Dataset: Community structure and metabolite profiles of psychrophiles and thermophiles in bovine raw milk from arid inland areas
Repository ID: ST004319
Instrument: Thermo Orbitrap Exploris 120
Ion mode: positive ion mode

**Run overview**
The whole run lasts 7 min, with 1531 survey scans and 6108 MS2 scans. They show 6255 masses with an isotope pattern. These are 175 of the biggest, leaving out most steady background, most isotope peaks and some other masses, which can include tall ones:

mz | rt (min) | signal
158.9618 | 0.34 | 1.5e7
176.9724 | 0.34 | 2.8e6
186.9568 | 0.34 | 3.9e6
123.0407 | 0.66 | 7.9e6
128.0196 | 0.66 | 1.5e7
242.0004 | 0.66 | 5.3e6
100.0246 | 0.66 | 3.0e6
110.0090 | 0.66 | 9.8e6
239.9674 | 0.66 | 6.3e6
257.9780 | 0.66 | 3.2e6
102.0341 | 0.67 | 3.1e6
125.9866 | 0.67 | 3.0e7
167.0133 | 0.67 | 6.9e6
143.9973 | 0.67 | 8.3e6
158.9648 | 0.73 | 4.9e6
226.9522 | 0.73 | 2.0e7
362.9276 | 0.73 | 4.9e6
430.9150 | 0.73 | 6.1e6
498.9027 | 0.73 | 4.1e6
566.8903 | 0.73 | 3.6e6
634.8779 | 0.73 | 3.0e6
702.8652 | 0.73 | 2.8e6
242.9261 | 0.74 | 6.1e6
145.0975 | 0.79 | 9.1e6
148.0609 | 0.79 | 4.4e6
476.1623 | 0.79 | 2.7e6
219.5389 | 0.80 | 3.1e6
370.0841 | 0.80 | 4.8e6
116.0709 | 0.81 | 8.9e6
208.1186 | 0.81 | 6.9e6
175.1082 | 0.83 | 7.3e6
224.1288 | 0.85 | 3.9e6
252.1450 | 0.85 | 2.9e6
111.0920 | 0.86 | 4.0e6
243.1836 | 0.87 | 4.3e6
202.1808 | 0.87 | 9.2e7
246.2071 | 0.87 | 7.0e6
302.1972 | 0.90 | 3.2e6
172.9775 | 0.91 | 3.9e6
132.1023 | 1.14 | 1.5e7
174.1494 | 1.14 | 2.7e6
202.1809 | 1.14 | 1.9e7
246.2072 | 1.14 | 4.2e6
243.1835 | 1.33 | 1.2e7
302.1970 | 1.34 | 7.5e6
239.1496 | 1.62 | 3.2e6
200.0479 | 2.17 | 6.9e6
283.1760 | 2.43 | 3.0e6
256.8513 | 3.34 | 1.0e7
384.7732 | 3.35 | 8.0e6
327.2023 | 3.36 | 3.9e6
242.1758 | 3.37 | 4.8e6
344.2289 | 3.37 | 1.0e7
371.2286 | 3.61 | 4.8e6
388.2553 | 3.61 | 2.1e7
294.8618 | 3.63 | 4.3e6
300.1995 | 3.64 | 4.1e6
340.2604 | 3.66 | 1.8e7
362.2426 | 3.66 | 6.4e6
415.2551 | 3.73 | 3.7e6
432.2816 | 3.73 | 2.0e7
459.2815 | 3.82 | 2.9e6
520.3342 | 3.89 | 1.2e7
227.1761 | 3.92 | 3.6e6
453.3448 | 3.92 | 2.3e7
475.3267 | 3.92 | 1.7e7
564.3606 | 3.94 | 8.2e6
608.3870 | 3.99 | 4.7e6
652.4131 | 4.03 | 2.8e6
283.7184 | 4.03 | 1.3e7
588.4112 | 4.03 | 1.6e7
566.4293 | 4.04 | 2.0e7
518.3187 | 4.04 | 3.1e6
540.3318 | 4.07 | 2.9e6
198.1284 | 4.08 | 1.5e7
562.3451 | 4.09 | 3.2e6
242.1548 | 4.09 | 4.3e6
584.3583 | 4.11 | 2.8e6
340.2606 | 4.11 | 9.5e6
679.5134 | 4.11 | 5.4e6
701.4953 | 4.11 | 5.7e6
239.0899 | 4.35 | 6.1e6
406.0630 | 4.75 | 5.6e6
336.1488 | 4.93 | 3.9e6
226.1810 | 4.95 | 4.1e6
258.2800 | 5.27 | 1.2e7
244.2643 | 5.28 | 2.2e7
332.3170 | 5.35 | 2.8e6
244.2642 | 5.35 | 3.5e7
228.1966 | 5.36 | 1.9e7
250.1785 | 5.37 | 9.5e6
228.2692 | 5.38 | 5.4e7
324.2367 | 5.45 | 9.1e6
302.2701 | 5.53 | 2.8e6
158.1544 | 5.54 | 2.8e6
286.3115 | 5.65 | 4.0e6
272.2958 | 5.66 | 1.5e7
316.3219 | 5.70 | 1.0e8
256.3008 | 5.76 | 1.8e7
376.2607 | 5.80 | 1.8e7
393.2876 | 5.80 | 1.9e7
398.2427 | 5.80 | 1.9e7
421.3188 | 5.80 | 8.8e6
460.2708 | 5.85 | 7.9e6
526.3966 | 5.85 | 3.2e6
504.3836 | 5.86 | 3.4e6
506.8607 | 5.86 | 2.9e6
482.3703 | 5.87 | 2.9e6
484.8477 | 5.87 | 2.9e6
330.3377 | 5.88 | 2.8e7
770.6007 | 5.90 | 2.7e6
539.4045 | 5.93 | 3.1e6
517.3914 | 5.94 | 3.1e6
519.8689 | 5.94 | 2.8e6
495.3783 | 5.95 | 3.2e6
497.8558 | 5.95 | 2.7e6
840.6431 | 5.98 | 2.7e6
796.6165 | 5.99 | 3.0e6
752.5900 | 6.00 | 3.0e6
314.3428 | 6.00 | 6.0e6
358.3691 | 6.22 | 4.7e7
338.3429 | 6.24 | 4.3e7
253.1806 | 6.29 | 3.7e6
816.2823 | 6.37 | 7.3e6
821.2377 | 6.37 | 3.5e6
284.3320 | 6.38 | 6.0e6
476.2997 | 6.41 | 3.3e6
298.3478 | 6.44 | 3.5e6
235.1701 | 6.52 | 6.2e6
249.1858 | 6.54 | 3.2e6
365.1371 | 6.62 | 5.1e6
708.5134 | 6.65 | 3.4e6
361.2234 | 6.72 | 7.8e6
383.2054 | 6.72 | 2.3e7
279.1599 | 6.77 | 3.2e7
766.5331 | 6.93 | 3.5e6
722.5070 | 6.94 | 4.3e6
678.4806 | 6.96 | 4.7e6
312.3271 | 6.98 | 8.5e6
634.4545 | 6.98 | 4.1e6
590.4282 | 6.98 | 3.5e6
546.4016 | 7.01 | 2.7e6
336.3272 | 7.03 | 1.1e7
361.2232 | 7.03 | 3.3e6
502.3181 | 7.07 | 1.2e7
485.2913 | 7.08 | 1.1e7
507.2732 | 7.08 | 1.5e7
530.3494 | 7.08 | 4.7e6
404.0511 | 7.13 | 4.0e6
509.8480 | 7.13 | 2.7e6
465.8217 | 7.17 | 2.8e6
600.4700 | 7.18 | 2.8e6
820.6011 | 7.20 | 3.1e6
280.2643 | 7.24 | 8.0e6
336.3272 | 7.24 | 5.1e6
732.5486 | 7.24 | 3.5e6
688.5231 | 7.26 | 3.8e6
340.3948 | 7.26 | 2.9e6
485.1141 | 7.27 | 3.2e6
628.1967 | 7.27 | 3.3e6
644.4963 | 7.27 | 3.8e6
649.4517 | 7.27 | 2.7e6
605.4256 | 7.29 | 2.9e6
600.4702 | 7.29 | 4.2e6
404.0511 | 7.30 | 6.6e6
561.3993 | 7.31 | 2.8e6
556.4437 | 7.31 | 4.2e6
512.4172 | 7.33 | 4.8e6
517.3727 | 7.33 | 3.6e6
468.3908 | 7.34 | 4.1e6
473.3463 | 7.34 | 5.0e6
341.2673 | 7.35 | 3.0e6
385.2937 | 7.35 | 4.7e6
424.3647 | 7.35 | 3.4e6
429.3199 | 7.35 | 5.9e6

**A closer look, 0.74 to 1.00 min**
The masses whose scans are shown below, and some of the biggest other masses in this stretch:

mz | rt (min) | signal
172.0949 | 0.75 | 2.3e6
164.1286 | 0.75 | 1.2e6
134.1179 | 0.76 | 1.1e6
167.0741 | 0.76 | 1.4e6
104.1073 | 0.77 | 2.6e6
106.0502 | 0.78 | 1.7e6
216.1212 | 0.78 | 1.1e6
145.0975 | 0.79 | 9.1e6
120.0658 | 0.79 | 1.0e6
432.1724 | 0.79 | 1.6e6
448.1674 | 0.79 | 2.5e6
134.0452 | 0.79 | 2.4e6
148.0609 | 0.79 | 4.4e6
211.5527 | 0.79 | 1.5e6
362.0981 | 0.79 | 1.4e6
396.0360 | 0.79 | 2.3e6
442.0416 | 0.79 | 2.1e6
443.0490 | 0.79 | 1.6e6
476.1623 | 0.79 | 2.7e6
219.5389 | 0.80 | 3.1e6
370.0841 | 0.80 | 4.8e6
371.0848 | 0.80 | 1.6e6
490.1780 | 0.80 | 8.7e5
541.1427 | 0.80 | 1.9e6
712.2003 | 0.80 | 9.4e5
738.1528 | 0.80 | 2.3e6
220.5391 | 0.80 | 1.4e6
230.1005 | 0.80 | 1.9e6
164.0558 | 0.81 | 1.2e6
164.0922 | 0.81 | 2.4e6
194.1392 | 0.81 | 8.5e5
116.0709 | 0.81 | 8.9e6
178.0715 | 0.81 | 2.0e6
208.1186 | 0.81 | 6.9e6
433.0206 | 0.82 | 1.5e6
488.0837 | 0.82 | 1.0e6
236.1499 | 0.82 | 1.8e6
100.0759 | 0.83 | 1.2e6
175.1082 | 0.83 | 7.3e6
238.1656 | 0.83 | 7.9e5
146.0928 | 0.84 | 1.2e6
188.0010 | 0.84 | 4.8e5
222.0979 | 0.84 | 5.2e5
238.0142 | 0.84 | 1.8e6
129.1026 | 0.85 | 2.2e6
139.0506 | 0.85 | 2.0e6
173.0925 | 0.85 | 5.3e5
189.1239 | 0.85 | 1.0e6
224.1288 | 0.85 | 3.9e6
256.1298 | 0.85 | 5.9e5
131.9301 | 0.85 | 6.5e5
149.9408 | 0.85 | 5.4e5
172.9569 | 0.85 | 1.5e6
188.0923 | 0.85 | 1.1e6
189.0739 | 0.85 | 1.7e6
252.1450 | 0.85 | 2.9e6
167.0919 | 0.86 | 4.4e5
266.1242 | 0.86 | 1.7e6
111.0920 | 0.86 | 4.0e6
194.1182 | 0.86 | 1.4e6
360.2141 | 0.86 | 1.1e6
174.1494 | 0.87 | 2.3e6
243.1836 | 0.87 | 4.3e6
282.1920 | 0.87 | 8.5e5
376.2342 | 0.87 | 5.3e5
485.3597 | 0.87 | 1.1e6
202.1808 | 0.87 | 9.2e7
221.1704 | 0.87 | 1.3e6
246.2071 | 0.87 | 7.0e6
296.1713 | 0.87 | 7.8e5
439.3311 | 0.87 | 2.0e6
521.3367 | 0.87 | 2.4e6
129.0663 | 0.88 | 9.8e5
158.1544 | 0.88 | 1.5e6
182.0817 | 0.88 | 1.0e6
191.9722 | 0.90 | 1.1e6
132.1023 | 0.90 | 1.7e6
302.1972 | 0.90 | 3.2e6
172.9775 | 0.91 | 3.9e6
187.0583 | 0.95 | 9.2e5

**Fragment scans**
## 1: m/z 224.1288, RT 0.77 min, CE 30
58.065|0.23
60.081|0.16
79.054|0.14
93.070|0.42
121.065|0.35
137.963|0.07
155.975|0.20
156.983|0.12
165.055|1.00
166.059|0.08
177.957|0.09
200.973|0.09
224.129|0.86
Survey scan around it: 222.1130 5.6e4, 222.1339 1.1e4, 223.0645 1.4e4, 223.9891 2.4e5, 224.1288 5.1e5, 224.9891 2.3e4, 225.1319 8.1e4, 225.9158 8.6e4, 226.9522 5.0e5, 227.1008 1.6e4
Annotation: Ion formula C12H18NO3+; adduct and structure open.
Fragment ions:
  m/z 58.065 C3H8N+ (C9H10O3 lost)
  m/z 60.081 C3H10N+ (C9H8O3 lost)
  m/z 79.054 C6H7+ (C6H11NO3 lost)
  m/z 93.070 C7H9+ (C5H9NO3 lost)
  m/z 121.065 C8H9O+ (C4H9NO2 lost)
  m/z 165.055 C9H9O3+ (C3H9N lost)
  m/z 224.129 precursor

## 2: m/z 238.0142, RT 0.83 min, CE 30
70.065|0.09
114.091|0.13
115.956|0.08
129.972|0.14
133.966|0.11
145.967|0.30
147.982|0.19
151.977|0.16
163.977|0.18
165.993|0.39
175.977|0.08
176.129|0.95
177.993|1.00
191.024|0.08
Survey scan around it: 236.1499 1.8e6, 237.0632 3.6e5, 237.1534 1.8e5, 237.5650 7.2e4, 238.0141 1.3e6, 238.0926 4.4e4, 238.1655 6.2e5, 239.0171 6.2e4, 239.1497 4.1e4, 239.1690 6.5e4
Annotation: Reads as inorganic or metal-containing ion. This scan alone may not settle the call.

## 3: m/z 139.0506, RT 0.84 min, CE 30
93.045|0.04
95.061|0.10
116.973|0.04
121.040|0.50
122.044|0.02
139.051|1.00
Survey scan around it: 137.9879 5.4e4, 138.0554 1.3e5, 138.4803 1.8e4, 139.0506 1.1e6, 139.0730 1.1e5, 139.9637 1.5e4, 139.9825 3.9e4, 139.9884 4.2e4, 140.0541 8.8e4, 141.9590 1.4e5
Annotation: [M+H]+ of Urocanic acid (C6H6N2O2); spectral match. O=C(O)C=Cc1c[nH]cn1. Class: Organoheterocyclic compounds > Azoles.
Fragment ions:
  m/z 93.045 C5H5N2+ (CH2O2 lost)
  m/z 95.061 C5H7N2+ (CO2 lost)
  m/z 121.040 C6H5N2O+ (H2O lost)
  m/z 139.051 precursor

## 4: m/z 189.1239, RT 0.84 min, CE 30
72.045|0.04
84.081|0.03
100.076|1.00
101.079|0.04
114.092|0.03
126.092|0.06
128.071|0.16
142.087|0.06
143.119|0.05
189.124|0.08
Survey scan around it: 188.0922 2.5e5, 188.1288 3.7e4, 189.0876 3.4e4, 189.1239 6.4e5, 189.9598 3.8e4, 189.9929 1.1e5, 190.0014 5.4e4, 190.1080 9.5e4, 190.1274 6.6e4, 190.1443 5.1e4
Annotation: Ion formula C8H17N2O3+; adduct and structure open.
Fragment ions:
  m/z 72.045 C3H6NO+ (C5H11NO2 lost)
  m/z 100.076 C5H10NO+ (C3H7NO2 lost)
  m/z 126.092 C7H12NO+ (CH5NO2 lost)
  m/z 128.071 C6H10NO2+ (C2H7NO lost)
  m/z 142.087 C7H12NO2+ (CH5NO lost)
  m/z 143.119 C7H15N2O+ (CH2O2 lost)
  m/z 189.124 precursor

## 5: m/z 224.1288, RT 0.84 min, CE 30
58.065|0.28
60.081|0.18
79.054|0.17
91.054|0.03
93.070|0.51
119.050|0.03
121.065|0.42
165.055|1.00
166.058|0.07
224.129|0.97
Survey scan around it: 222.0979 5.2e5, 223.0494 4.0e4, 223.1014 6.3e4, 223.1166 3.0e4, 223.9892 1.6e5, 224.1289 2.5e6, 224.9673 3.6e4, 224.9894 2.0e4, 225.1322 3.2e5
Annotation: Ion formula C12H18NO3+; adduct and structure open.
Fragment ions:
  m/z 58.065 C3H8N+ (C9H10O3 lost)
  m/z 60.081 C3H10N+ (C9H8O3 lost)
  m/z 79.054 C6H7+ (C6H11NO3 lost)
  m/z 93.070 C7H9+ (C5H9NO3 lost)
  m/z 121.065 C8H9O+ (C4H9NO2 lost)
  m/z 165.055 C9H9O3+ (C3H9N lost)
  m/z 224.129 precursor

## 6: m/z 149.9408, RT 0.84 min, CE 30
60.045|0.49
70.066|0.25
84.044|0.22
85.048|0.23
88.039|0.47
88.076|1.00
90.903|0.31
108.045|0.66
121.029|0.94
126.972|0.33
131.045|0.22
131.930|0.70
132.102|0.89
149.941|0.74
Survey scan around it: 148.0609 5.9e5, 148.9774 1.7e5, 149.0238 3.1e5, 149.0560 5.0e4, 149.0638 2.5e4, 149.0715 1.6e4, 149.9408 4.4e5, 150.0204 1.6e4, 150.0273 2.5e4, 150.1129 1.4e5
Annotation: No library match. Formula: undetermined. Neutral losses: H2O to 131.930.

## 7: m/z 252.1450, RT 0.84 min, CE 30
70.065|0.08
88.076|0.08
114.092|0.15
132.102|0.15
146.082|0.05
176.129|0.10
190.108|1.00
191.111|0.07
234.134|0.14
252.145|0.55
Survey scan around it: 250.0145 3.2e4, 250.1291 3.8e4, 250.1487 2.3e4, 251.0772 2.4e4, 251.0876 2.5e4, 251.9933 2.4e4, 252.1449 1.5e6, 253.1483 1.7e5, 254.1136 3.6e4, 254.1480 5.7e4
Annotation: C10H22NO6+; most likely C10H21NO6 as [M+H]+. No structure assigned.
Fragment ions:
  m/z 70.065 C4H8N+ (C6H14O6 lost)
  m/z 88.076 C4H10NO+ (C6H12O5 lost)
  m/z 114.092 C6H12NO+ (C4H10O5 lost)
  m/z 132.102 C6H14NO2+ (C4H8O4 lost)
  m/z 146.082 C6H12NO3+ (C4H10O3 lost)
  m/z 176.129 C8H18NO3+ (C2H4O3 lost)
  m/z 190.108 C8H16NO4+ (C2H6O2 lost)
  m/z 234.134 C10H20NO5+ (H2O lost)
  m/z 252.145 precursor
Ranked candidates for C10H21NO6 [M+H]+:
  O=C(O)COCCN(CCO)CCOCCO (in silico), p=24%
  none of these, p=76%

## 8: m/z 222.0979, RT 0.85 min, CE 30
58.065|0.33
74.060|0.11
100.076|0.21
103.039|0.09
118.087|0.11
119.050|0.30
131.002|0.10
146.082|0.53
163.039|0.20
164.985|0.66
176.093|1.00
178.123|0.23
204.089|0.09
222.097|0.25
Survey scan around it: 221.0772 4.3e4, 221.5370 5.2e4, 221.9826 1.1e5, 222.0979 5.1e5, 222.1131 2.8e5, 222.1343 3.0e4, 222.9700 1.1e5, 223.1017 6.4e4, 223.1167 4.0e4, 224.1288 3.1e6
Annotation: Ion formula C8H16NO6+; adduct and structure open. Class: Carboxylic acids and derivatives.
Fragment ions:
  m/z 58.065 C3H8N+ (C5H8O6 lost)
  m/z 74.060 C3H8NO+ (C5H8O5 lost)
  m/z 100.076 C5H10NO+ (C3H6O5 lost)
  m/z 103.039 C4H7O3+ (C4H9NO3 lost)
  m/z 118.087 C5H12NO2+ (C3H4O4 lost)
  m/z 146.082 C6H12NO3+ (C2H4O3 lost)
  m/z 176.093 C7H14NO4+ (CH2O2 lost)
  m/z 222.097 precursor

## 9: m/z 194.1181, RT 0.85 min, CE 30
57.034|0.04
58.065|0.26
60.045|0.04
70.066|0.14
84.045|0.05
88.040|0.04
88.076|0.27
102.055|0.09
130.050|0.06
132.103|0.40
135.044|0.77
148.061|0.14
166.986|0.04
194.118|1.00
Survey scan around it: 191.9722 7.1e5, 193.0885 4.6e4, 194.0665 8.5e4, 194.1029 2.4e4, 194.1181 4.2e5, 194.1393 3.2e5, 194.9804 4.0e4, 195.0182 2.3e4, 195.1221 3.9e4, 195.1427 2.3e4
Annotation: Ion formula C11H16NO2+; adduct and structure open.
Fragment ions:
  m/z 57.034 C3H5O+ (C8H11NO lost)
  m/z 58.065 C3H8N+ (C8H8O2 lost)
  m/z 60.045 C2H6NO+ (C9H10O lost)
  m/z 70.066 C4H8N+ (C7H8O2 lost)
  m/z 84.045 C4H6NO+ (C7H10O lost)
  m/z 88.040 C3H6NO2+ (C8H10 lost)
  m/z 88.076 C4H10NO+ (C7H6O lost)
  m/z 102.055 C4H8NO2+ (C7H8 lost)
  m/z 135.044 C8H7O2+ (C3H9N lost)
  m/z 194.118 precursor
Ranked candidates:
  (3-carboxyphenyl)methyl-trimethylazanium, C[N+](C)(C)Cc1cccc(C(=O)O)c1 as [M]+, p=31%
  (4-carboxyphenyl)methyl-trimethylazanium, C[N+](C)(C)Cc1ccc(C(=O)O)cc1 as [M]+, p=21%
  1,3-Benzodioxolylbutanamine, CCC(N)Cc1ccc2c(c1)OCO2 as [M+H]+, p=7%
  C[N+](C)(C)Cc1ccccc1C(=O)O as [M]+ (in silico), p=3%
  none of these, p=38%

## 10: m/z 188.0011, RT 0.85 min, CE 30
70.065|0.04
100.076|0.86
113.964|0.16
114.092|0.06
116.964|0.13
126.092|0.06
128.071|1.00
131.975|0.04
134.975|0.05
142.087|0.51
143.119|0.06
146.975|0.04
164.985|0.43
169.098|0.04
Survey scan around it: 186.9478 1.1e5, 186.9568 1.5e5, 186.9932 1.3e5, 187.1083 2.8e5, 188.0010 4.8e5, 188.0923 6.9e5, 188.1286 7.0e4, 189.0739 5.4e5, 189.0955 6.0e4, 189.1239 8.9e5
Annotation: Reads as inorganic or metal-containing ion. This scan alone may not settle the call. The spectrum may be mixed.

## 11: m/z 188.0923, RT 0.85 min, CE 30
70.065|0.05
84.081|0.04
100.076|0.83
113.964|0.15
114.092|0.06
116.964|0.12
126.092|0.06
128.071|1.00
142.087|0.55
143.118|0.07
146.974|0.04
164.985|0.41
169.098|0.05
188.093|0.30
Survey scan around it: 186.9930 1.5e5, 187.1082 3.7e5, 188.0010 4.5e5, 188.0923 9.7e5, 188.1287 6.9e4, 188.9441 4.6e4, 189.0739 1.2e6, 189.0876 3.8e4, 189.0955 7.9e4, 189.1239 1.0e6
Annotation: C8H14NO4+; most likely C8H13NO4 as [M+H]+. No structure assigned. Class: Carboxylic acids and derivatives.
Fragment ions:
  m/z 70.065 C4H8N+ (C4H6O4 lost)
  m/z 100.076 C5H10NO+ (C3H4O3 lost)
  m/z 114.092 C6H12NO+ (C2H2O3 lost)
  m/z 126.092 C7H12NO+ (CH2O3 lost)
  m/z 128.071 C6H10NO2+ (C2H4O2 lost)
  m/z 142.087 C7H12NO2+ (CH2O2 lost)
  m/z 188.093 precursor
Ranked candidates for C8H13NO4 [M+H]+:
  1-(2-carboxyethyl)pyrrolidine-2-carboxylic acid, O=C(O)CCN1CCCC1C(=O)O, p=46%
  none of these, p=54%

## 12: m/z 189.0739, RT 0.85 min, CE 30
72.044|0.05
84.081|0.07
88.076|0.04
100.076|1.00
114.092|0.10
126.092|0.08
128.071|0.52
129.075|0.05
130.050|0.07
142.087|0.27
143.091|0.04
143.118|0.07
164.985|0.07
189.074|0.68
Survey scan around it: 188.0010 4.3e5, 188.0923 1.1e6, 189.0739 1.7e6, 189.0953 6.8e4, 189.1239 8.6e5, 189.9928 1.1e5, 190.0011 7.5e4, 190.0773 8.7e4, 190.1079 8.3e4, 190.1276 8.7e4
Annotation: Best ion formula, uncertain: C6H14NaO5+. This ion alone may not settle the call. Much of the strong signal is not assigned to this ion.

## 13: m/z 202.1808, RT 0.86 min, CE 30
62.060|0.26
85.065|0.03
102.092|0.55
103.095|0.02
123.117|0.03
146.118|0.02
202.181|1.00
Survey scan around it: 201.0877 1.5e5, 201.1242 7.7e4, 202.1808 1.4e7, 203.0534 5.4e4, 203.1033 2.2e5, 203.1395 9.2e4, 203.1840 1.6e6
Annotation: Ion formula C11H24NO2+; adduct and structure open. Class: Piperidines.
Fragment ions:
  m/z 62.060 C2H8NO+ (C9H16O lost)
  m/z 85.065 C5H9O+ (C6H15NO lost)
  m/z 102.092 C5H12NO+ (C6H12O lost)
  m/z 123.117 C9H15+
  m/z 146.118 C7H16NO2+ (C4H8 lost)
  m/z 202.181 precursor

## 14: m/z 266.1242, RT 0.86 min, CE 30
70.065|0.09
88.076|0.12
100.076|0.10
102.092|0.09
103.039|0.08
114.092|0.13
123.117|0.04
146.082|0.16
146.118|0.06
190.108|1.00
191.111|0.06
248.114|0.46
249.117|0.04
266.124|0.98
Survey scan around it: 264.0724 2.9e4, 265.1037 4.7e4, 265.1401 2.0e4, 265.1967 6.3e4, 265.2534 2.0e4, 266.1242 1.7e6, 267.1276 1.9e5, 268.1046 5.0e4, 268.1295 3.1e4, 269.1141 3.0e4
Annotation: [M+H]+ of C10H19NO7, probably O=C(O)COCCN(CCO)CCOCC(=O)O. Class: Carboxylic acids and derivatives.
Fragment ions:
  m/z 70.065 C4H8N+ (C6H12O7 lost)
  m/z 88.076 C4H10NO+ (C6H10O6 lost)
  m/z 100.076 C5H10NO+ (C5H10O6 lost)
  m/z 102.092 C5H12NO+ (C5H8O6 lost)
  m/z 103.039 C4H7O3+ (*CCOCC(=O)O)
  m/z 114.092 C6H12NO+ (C4H8O6 lost)
  m/z 123.117 C9H15+ (CH5NO7 lost)
  m/z 146.082 C6H12NO3+ (C4H8O4 lost)
  m/z 146.118 C7H16NO2+ (C3H4O5 lost)
  m/z 190.108 C8H16NO4+ (*CCN(CCO)CCOCC(=O)O)
  m/z 248.114 C10H18NO6+ (H2O lost)
  m/z 266.124 precursor
Ranked candidates for C10H19NO7 [M+H]+:
  O=C(O)COCCN(CCO)CCOCC(=O)O, p=81%
  none of these, p=19%

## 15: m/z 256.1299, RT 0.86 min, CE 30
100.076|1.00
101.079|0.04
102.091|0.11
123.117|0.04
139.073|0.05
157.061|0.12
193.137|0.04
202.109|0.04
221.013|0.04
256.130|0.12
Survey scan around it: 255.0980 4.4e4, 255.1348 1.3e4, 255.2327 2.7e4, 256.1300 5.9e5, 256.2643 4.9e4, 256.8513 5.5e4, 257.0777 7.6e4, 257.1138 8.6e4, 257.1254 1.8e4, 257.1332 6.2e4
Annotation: Ion C11H18N3O4+; neutral C11H17N3O4, RDBE 5; structure open.
Fragment ions:
  m/z 100.076 C5H10NO+ (C6H8N2O3 lost)
  m/z 102.091 C5H12NO+ (C6H6N2O3 lost)
  m/z 157.061 C6H9N2O3+ (C5H9NO lost)
  m/z 202.109 C9H16NO4+ (C2H2N2 lost)
  m/z 256.130 precursor

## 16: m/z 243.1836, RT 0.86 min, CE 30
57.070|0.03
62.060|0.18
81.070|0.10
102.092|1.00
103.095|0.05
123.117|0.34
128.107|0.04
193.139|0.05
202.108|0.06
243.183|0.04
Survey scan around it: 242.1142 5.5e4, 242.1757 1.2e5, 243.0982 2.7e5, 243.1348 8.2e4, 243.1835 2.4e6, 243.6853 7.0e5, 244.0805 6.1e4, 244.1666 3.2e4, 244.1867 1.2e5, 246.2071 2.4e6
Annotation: Reads as multiply charged ion. This ion alone may not settle the call.

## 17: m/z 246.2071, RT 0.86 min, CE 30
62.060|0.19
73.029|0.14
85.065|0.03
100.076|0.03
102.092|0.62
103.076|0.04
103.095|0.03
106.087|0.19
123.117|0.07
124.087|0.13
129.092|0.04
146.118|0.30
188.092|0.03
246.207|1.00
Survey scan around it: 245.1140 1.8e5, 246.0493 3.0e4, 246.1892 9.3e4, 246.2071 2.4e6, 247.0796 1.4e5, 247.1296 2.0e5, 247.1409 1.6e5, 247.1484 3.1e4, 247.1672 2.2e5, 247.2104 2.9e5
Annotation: C13H28NO3+; most likely C13H27NO3 as [M+H]+. No structure assigned.
Fragment ions:
  m/z 62.060 C2H8NO+ (C11H20O2 lost)
  m/z 73.029 C3H5O2+ (C10H23NO lost)
  m/z 85.065 C5H9O+ (C8H19NO2 lost)
  m/z 100.076 C5H10NO+ (C8H18O2 lost)
  m/z 102.092 C5H12NO+ (C8H16O2 lost)
  m/z 103.076 C5H11O2+ (C8H17NO lost)
  m/z 106.087 C4H12NO2+ (C9H16O lost)
  m/z 123.117 C9H15+
  m/z 129.092 C7H13O2+ (C6H15NO lost)
  m/z 146.118 C7H16NO2+ (C6H12O lost)
  m/z 246.207 precursor
Ranked candidates for C13H27NO3 [M+H]+:
  CC1(C)CC(O)CC(C)(C)N1CCOCCO (in silico), p=18%
  CC1(C)CC(OCCO)CC(C)(C)N1CCO, p=5%
  CC(C)(O)CON1C(C)(C)CC(O)CC1(C)C, p=3%
  none of these, p=74%

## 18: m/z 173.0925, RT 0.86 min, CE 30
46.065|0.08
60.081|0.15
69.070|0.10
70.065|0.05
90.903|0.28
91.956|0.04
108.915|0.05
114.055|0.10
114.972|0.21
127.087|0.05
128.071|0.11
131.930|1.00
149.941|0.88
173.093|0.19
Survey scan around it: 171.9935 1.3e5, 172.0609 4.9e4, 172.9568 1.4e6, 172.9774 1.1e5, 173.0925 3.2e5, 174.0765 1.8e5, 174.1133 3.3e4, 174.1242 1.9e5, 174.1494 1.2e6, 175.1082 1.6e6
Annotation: Best ion formula, uncertain: C7H13N2O3+. This spectrum alone may not be enough to confirm it. Much of the strong signal is not assigned to this ion. The spectrum may be mixed.

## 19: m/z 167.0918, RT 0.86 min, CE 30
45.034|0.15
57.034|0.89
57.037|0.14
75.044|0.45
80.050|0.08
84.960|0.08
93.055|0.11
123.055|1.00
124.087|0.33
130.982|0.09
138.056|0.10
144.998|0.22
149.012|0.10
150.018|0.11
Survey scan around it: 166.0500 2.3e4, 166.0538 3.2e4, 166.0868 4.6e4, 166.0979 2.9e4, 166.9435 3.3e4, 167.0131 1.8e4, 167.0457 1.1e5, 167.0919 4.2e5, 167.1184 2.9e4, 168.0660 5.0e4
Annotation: C6H15O5+; most likely C6H14O5 as [M+H]+. No structure assigned.

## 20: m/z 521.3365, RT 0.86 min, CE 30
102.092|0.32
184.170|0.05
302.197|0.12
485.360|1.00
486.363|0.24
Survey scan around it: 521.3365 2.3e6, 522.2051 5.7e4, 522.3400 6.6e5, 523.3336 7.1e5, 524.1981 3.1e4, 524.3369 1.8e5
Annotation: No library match. Formula candidates: C26H50ClN2O6+, score 0.33. Neutral losses: HCl to 485.360. Fragments with one fitting formula: 102.092 C5H12NO+.

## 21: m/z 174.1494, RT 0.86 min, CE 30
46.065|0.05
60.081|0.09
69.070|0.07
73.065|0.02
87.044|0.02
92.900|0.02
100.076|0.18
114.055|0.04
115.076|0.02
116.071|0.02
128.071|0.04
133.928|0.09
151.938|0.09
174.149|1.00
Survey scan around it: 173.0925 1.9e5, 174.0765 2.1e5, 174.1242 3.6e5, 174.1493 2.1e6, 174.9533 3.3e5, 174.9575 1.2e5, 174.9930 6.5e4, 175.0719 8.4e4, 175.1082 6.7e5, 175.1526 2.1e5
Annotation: Ion formula C9H20NO2+; adduct and structure open.
Fragment ions:
  m/z 46.065 C2H8N+ (C7H12O2 lost)
  m/z 60.081 C3H10N+ (C6H10O2 lost)
  m/z 69.070 C5H9+ (C4H11NO2 lost)
  m/z 73.065 C4H9O+ (C5H11NO lost)
  m/z 87.044 C4H7O2+ (C5H13N lost)
  m/z 100.076 C5H10NO+ (C4H10O lost)
  m/z 115.076 C6H11O2+ (C3H9N lost)
  m/z 116.071 C5H10NO2+ (C4H10 lost)
  m/z 174.149 precursor

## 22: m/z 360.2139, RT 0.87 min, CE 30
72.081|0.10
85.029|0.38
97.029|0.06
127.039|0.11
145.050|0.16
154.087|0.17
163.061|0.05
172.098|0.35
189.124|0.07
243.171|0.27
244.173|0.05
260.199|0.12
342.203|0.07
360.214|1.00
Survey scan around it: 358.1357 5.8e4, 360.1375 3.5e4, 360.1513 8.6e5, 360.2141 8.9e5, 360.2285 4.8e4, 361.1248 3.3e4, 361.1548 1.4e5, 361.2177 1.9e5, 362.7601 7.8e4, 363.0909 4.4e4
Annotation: Ion formula C16H30N3O6+; adduct and structure open. Class: Carboxylic acids and derivatives.
Fragment ions:
  m/z 72.081 C4H10N+
  m/z 85.029 C4H5O2+
  m/z 97.029 C5H5O2+
  m/z 127.039 C6H7O3+
  m/z 145.050 C6H9O4+
  m/z 154.087 C8H12NO2+
  m/z 163.061 C6H11O5+ (C10H19N3O lost)
  m/z 172.098 C8H14NO3+ (C8H16N2O3 lost)
  m/z 189.124 C8H17N2O3+ (C8H13NO3 lost)
  m/z 243.171 C12H23N2O3+ (C4H7NO3 lost)
  m/z 260.199 C12H26N3O3+ (C4H4O3 lost)
  m/z 342.203 C16H28N3O5+ (H2O lost)
  m/z 360.214 precursor

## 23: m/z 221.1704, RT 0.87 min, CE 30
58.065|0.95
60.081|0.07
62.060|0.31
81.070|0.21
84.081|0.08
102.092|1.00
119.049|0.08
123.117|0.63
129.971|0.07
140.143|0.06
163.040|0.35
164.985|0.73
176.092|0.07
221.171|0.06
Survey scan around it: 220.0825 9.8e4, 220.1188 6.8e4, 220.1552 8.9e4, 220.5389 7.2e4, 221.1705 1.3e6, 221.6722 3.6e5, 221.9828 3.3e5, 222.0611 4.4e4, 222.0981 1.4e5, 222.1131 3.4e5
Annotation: Reads as multiply charged ion. This ion alone may not settle the call.

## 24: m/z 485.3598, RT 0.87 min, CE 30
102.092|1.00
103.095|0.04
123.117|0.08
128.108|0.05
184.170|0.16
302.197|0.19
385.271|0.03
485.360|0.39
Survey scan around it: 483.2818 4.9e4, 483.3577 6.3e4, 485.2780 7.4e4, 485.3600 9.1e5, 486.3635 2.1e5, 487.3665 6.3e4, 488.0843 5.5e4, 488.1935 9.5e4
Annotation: Ion formula C26H49N2O6+; adduct and structure open. Class: Piperidines.
Fragment ions:
  m/z 102.092 C5H12NO+
  m/z 123.117 C9H15+
  m/z 128.108 C7H14NO+
  m/z 184.170 C11H22NO+
  m/z 302.197 C15H28NO5+ (C11H21NO lost)
  m/z 485.360 precursor

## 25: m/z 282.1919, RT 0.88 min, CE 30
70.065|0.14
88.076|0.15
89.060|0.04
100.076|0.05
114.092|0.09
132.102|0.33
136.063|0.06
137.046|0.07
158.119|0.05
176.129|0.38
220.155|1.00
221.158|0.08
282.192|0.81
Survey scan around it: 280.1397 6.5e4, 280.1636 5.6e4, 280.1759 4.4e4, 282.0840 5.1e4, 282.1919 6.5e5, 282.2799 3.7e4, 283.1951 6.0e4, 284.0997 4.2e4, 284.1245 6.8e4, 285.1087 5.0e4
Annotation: C12H28NO6+; most likely C12H27NO6 as [M+H]+. No structure assigned.
Fragment ions:
  m/z 70.065 C4H8N+
  m/z 88.076 C4H10NO+ (C8H18O5 lost)
  m/z 100.076 C5H10NO+
  m/z 114.092 C6H12NO+
  m/z 132.102 C6H14NO2+ (C6H14O4 lost)
  m/z 176.129 C8H18NO3+ (C4H10O3 lost)
  m/z 220.155 C10H22NO4+ (C2H6O2 lost)
  m/z 282.192 precursor
Ranked candidates for C12H27NO6 [M+H]+:
  2-[2-[bis[2-(2-hydroxyethoxy)ethyl]amino]ethoxy]ethanol, OCCOCCN(CCOCCO)CCOCCO, p=50%
  none of these, p=50%

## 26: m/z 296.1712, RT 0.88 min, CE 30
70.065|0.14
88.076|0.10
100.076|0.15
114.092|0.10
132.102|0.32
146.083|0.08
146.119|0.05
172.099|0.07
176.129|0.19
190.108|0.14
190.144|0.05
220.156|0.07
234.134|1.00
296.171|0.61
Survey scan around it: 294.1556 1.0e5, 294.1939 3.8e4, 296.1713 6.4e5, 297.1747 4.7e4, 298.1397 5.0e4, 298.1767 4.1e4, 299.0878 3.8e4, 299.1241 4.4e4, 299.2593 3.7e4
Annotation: Ion formula C12H26NO7+; adduct and structure open. Class: Carboxylic acids and derivatives.
Fragment ions:
  m/z 70.065 C4H8N+
  m/z 88.076 C4H10NO+
  m/z 100.076 C5H10NO+ (C7H16O6 lost)
  m/z 114.092 C6H12NO+ (C6H14O6 lost)
  m/z 132.102 C6H14NO2+ (C6H12O5 lost)
  m/z 146.083 C6H12NO3+ (C6H14O4 lost)
  m/z 146.119 C7H16NO2+ (C5H10O5 lost)
  m/z 176.129 C8H18NO3+ (C4H8O4 lost)
  m/z 190.108 C8H16NO4+ (C4H10O3 lost)
  m/z 190.144 C9H20NO3+ (C3H6O4 lost)
  m/z 220.156 C10H22NO4+ (C2H4O3 lost)
  m/z 234.134 C10H20NO5+ (C2H6O2 lost)
  m/z 296.171 precursor

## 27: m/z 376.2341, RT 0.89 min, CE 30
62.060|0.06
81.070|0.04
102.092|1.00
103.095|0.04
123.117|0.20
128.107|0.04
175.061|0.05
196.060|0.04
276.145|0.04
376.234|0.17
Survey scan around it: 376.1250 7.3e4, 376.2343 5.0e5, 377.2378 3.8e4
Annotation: Best ion formula, uncertain: C18H34NO7+.
Fragment ions:
  m/z 62.060 C2H8NO+
  m/z 102.092 C5H12NO+
  m/z 123.117 C9H15+
  m/z 175.061 C7H11O5+
  m/z 196.060 C9H10NO4+
  m/z 276.145 C12H22NO6+ (C6H12O lost)
  m/z 376.234 precursor

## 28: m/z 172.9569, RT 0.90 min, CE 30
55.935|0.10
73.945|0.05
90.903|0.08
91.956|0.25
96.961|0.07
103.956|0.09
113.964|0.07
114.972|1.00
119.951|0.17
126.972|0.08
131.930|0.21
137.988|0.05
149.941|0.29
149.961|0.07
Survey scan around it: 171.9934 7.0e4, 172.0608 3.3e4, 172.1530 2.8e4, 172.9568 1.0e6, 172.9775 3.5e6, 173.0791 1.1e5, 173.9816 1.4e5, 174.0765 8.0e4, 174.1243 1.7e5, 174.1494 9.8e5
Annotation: Reads as inorganic or metal-containing ion. The spectrum may be mixed.

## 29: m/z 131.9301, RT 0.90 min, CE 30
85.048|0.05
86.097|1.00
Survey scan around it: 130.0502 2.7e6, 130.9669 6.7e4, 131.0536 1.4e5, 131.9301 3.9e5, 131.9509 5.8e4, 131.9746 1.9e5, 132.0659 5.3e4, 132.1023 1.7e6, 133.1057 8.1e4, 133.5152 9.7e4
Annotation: Reads as inorganic or metal-containing ion. This scan alone may not settle the call. The spectrum may be mixed.

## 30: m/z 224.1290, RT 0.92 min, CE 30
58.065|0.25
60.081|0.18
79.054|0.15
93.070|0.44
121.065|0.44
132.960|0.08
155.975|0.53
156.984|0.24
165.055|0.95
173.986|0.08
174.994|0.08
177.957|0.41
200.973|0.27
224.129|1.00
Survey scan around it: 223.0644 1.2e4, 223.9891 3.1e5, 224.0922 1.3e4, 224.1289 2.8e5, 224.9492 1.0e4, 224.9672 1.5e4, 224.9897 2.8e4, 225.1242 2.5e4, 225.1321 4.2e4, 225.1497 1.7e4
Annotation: Best ion formula, uncertain: C12H18NO3+. The spectrum may be mixed.
Fragment ions:
  m/z 58.065 C3H8N+ (C9H10O3 lost)
  m/z 60.081 C3H10N+ (C9H8O3 lost)
  m/z 79.054 C6H7+ (C6H11NO3 lost)
  m/z 93.070 C7H9+ (C5H9NO3 lost)
  m/z 121.065 C8H9O+ (C4H9NO2 lost)
  m/z 165.055 C9H9O3+ (C3H9N lost)
  m/z 224.129 precursor

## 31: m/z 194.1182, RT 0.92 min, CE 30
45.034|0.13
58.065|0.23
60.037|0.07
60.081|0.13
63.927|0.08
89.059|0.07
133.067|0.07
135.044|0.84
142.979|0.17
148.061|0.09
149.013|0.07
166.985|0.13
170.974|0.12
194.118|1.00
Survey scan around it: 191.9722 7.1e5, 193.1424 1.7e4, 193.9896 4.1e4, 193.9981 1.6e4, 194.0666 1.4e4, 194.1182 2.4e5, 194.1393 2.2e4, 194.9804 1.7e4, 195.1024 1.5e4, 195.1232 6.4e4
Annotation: C11H16NO2+; most likely C11H15NO2 as [M+H]+. No structure assigned.
Fragment ions:
  m/z 45.034 C2H5O+ (C9H11NO lost)
  m/z 58.065 C3H8N+ (C8H8O2 lost)
  m/z 60.081 C3H10N+ (C8H6O2 lost)
  m/z 135.044 C8H7O2+ (C3H9N lost)
  m/z 194.118 precursor

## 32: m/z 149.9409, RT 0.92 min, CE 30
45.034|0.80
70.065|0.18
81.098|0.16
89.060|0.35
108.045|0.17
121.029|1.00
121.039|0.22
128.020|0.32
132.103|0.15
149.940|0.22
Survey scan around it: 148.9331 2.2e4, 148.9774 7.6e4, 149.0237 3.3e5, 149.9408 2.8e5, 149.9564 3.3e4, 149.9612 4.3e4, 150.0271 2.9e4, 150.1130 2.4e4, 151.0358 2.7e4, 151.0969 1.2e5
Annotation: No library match. Formula: undetermined.

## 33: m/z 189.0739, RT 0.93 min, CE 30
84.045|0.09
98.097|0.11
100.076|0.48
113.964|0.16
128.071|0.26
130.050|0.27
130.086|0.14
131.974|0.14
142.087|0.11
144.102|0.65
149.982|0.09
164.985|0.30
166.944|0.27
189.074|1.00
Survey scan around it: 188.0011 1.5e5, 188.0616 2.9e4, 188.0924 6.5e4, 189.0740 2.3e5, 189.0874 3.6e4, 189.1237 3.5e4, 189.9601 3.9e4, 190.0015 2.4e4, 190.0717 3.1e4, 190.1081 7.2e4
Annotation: Comes out with scan 19, and together they fit one molecule, C6H14O5, as [M+H]+ there and [M+Na]+ here. The ion is then C6H14NaO5+.

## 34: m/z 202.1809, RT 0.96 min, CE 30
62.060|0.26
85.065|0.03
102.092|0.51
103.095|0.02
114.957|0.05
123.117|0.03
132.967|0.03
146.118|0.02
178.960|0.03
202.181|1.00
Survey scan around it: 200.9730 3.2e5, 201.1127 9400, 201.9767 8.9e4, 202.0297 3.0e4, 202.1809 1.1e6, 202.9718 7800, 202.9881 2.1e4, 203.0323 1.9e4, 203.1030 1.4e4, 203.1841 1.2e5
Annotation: C11H23NO2, seen as [M+H]+. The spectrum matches 4-Hydroxy-1-(2-hydroxyethyl)-2,2,6,6-tetramethylpiperidine, CC1(C)CC(O)CC(C)(C)N1CCO (MSI level 2).
Fragment ions:
  m/z 62.060 C2H8NO+ (C9H16O lost)
  m/z 85.065 C5H9O+ (C6H15NO lost)
  m/z 102.092 C5H12NO+ (C6H12O lost)
  m/z 123.117 C9H15+
  m/z 146.118 C7H16NO2+ (C4H8 lost)
  m/z 202.181 precursor

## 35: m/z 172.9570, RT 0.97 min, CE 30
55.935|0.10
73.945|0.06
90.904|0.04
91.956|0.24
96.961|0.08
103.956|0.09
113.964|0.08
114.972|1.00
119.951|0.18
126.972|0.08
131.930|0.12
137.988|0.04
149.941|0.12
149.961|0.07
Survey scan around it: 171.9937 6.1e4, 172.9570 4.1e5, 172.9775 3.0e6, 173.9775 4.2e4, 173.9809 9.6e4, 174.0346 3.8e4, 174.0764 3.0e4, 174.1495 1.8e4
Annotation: Reads as inorganic or metal-containing ion. The spectrum may be mixed.

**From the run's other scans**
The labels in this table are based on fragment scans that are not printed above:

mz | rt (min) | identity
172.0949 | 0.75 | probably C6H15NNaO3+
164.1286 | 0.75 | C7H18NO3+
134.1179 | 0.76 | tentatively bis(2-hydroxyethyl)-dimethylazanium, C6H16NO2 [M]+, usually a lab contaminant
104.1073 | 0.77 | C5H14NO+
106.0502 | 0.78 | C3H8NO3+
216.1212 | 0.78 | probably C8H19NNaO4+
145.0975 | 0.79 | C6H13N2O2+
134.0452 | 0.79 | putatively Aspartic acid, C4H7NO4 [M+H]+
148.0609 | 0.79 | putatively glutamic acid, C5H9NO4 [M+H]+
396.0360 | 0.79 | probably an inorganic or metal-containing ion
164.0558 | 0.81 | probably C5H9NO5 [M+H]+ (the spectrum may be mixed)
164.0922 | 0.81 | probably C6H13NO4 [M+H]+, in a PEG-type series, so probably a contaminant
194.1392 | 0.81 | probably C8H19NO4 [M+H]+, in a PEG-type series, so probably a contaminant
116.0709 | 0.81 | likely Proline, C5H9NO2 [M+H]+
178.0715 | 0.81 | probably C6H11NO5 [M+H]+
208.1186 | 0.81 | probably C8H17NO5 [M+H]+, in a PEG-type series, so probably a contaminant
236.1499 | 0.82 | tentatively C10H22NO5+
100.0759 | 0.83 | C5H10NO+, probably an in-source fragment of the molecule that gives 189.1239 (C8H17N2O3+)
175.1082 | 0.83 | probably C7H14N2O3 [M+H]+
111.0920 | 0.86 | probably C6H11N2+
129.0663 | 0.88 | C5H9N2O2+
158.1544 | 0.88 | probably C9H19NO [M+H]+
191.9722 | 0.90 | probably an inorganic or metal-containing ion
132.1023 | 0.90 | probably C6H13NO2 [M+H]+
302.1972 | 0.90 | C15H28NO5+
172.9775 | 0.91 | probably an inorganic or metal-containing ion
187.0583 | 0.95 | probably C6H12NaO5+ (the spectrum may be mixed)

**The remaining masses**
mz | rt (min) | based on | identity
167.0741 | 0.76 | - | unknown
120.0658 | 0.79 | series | likely a PEG-type polymer or detergent, in a series with steps of C2H4O
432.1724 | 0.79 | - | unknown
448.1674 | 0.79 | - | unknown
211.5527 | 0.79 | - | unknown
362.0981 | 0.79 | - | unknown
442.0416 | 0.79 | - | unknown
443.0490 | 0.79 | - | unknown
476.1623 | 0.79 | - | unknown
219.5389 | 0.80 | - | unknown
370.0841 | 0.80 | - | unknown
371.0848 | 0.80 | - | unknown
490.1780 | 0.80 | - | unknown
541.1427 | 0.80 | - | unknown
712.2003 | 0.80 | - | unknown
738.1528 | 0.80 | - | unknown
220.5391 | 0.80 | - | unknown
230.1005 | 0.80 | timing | probably [M+Na]+ of the molecule that gives 208.1186 (C8H17NO5), in a PEG-type series, so probably a contaminant
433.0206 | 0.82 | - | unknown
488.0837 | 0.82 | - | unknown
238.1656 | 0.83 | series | likely a PEG-type polymer or detergent, in a series with steps of C2H4O
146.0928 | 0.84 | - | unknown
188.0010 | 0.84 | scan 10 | probably an inorganic or metal-containing ion
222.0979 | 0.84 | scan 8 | C8H16NO6+
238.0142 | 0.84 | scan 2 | probably an inorganic or metal-containing ion
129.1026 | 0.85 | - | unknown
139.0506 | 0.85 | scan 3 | putatively Urocanic acid, C6H6N2O2 [M+H]+
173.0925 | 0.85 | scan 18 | tentatively C7H13N2O3+ (the spectrum may be mixed)
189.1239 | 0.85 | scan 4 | C8H17N2O3+
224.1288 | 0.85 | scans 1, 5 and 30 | C12H18NO3+
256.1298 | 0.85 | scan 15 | C11H18N3O4+
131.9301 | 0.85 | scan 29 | probably an inorganic or metal-containing ion
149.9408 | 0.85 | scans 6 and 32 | unknown
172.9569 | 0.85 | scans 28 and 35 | probably an inorganic or metal-containing ion
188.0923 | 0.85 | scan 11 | probably C8H13NO4 [M+H]+
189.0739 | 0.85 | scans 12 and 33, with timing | probably [M+Na]+ of the molecule that gives 167.0919 (C6H14O5)
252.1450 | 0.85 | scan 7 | probably C10H21NO6 [M+H]+, in a PEG-type series, so probably a contaminant
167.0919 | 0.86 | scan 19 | probably C6H14O5 [M+H]+
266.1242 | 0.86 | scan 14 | likely O=C(O)COCCN(CCO)CCOCC(=O)O, C10H19NO7 [M+H]+
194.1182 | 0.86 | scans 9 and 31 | probably C11H15NO2 [M+H]+
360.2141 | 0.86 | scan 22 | C16H30N3O6+
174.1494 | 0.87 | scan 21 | C9H20NO2+
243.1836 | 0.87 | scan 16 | probably a multiply charged ion
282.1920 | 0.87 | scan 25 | probably C12H27NO6 [M+H]+, in a PEG-type series, so probably a contaminant
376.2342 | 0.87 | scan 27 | tentatively C18H34NO7+
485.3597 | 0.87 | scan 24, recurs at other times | C26H49N2O6+ (perhaps background, or a peak's tail)
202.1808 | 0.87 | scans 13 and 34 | putatively 4-Hydroxy-1-(2-hydroxyethyl)-2,2,6,6-tetramethylpiperidine, C11H23NO2 [M+H]+, usually a lab contaminant
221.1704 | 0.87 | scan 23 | probably a multiply charged ion
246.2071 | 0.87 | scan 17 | probably C13H27NO3 [M+H]+
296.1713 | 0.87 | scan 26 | C12H26NO7+, in a PEG-type series, so probably a contaminant
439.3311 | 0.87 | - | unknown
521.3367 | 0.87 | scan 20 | unknown
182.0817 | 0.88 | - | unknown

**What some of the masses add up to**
- At 0.81 min, 2 masses probably come from one molecule, C8H17NO5, in a PEG-type series, so probably a contaminant: 208.1186 [M+H]+ and 230.1005 [M+Na]+.
- At 0.86 min, 2 masses probably come from one molecule, C6H14O5: 167.0919 [M+H]+ and 189.0739 [M+Na]+.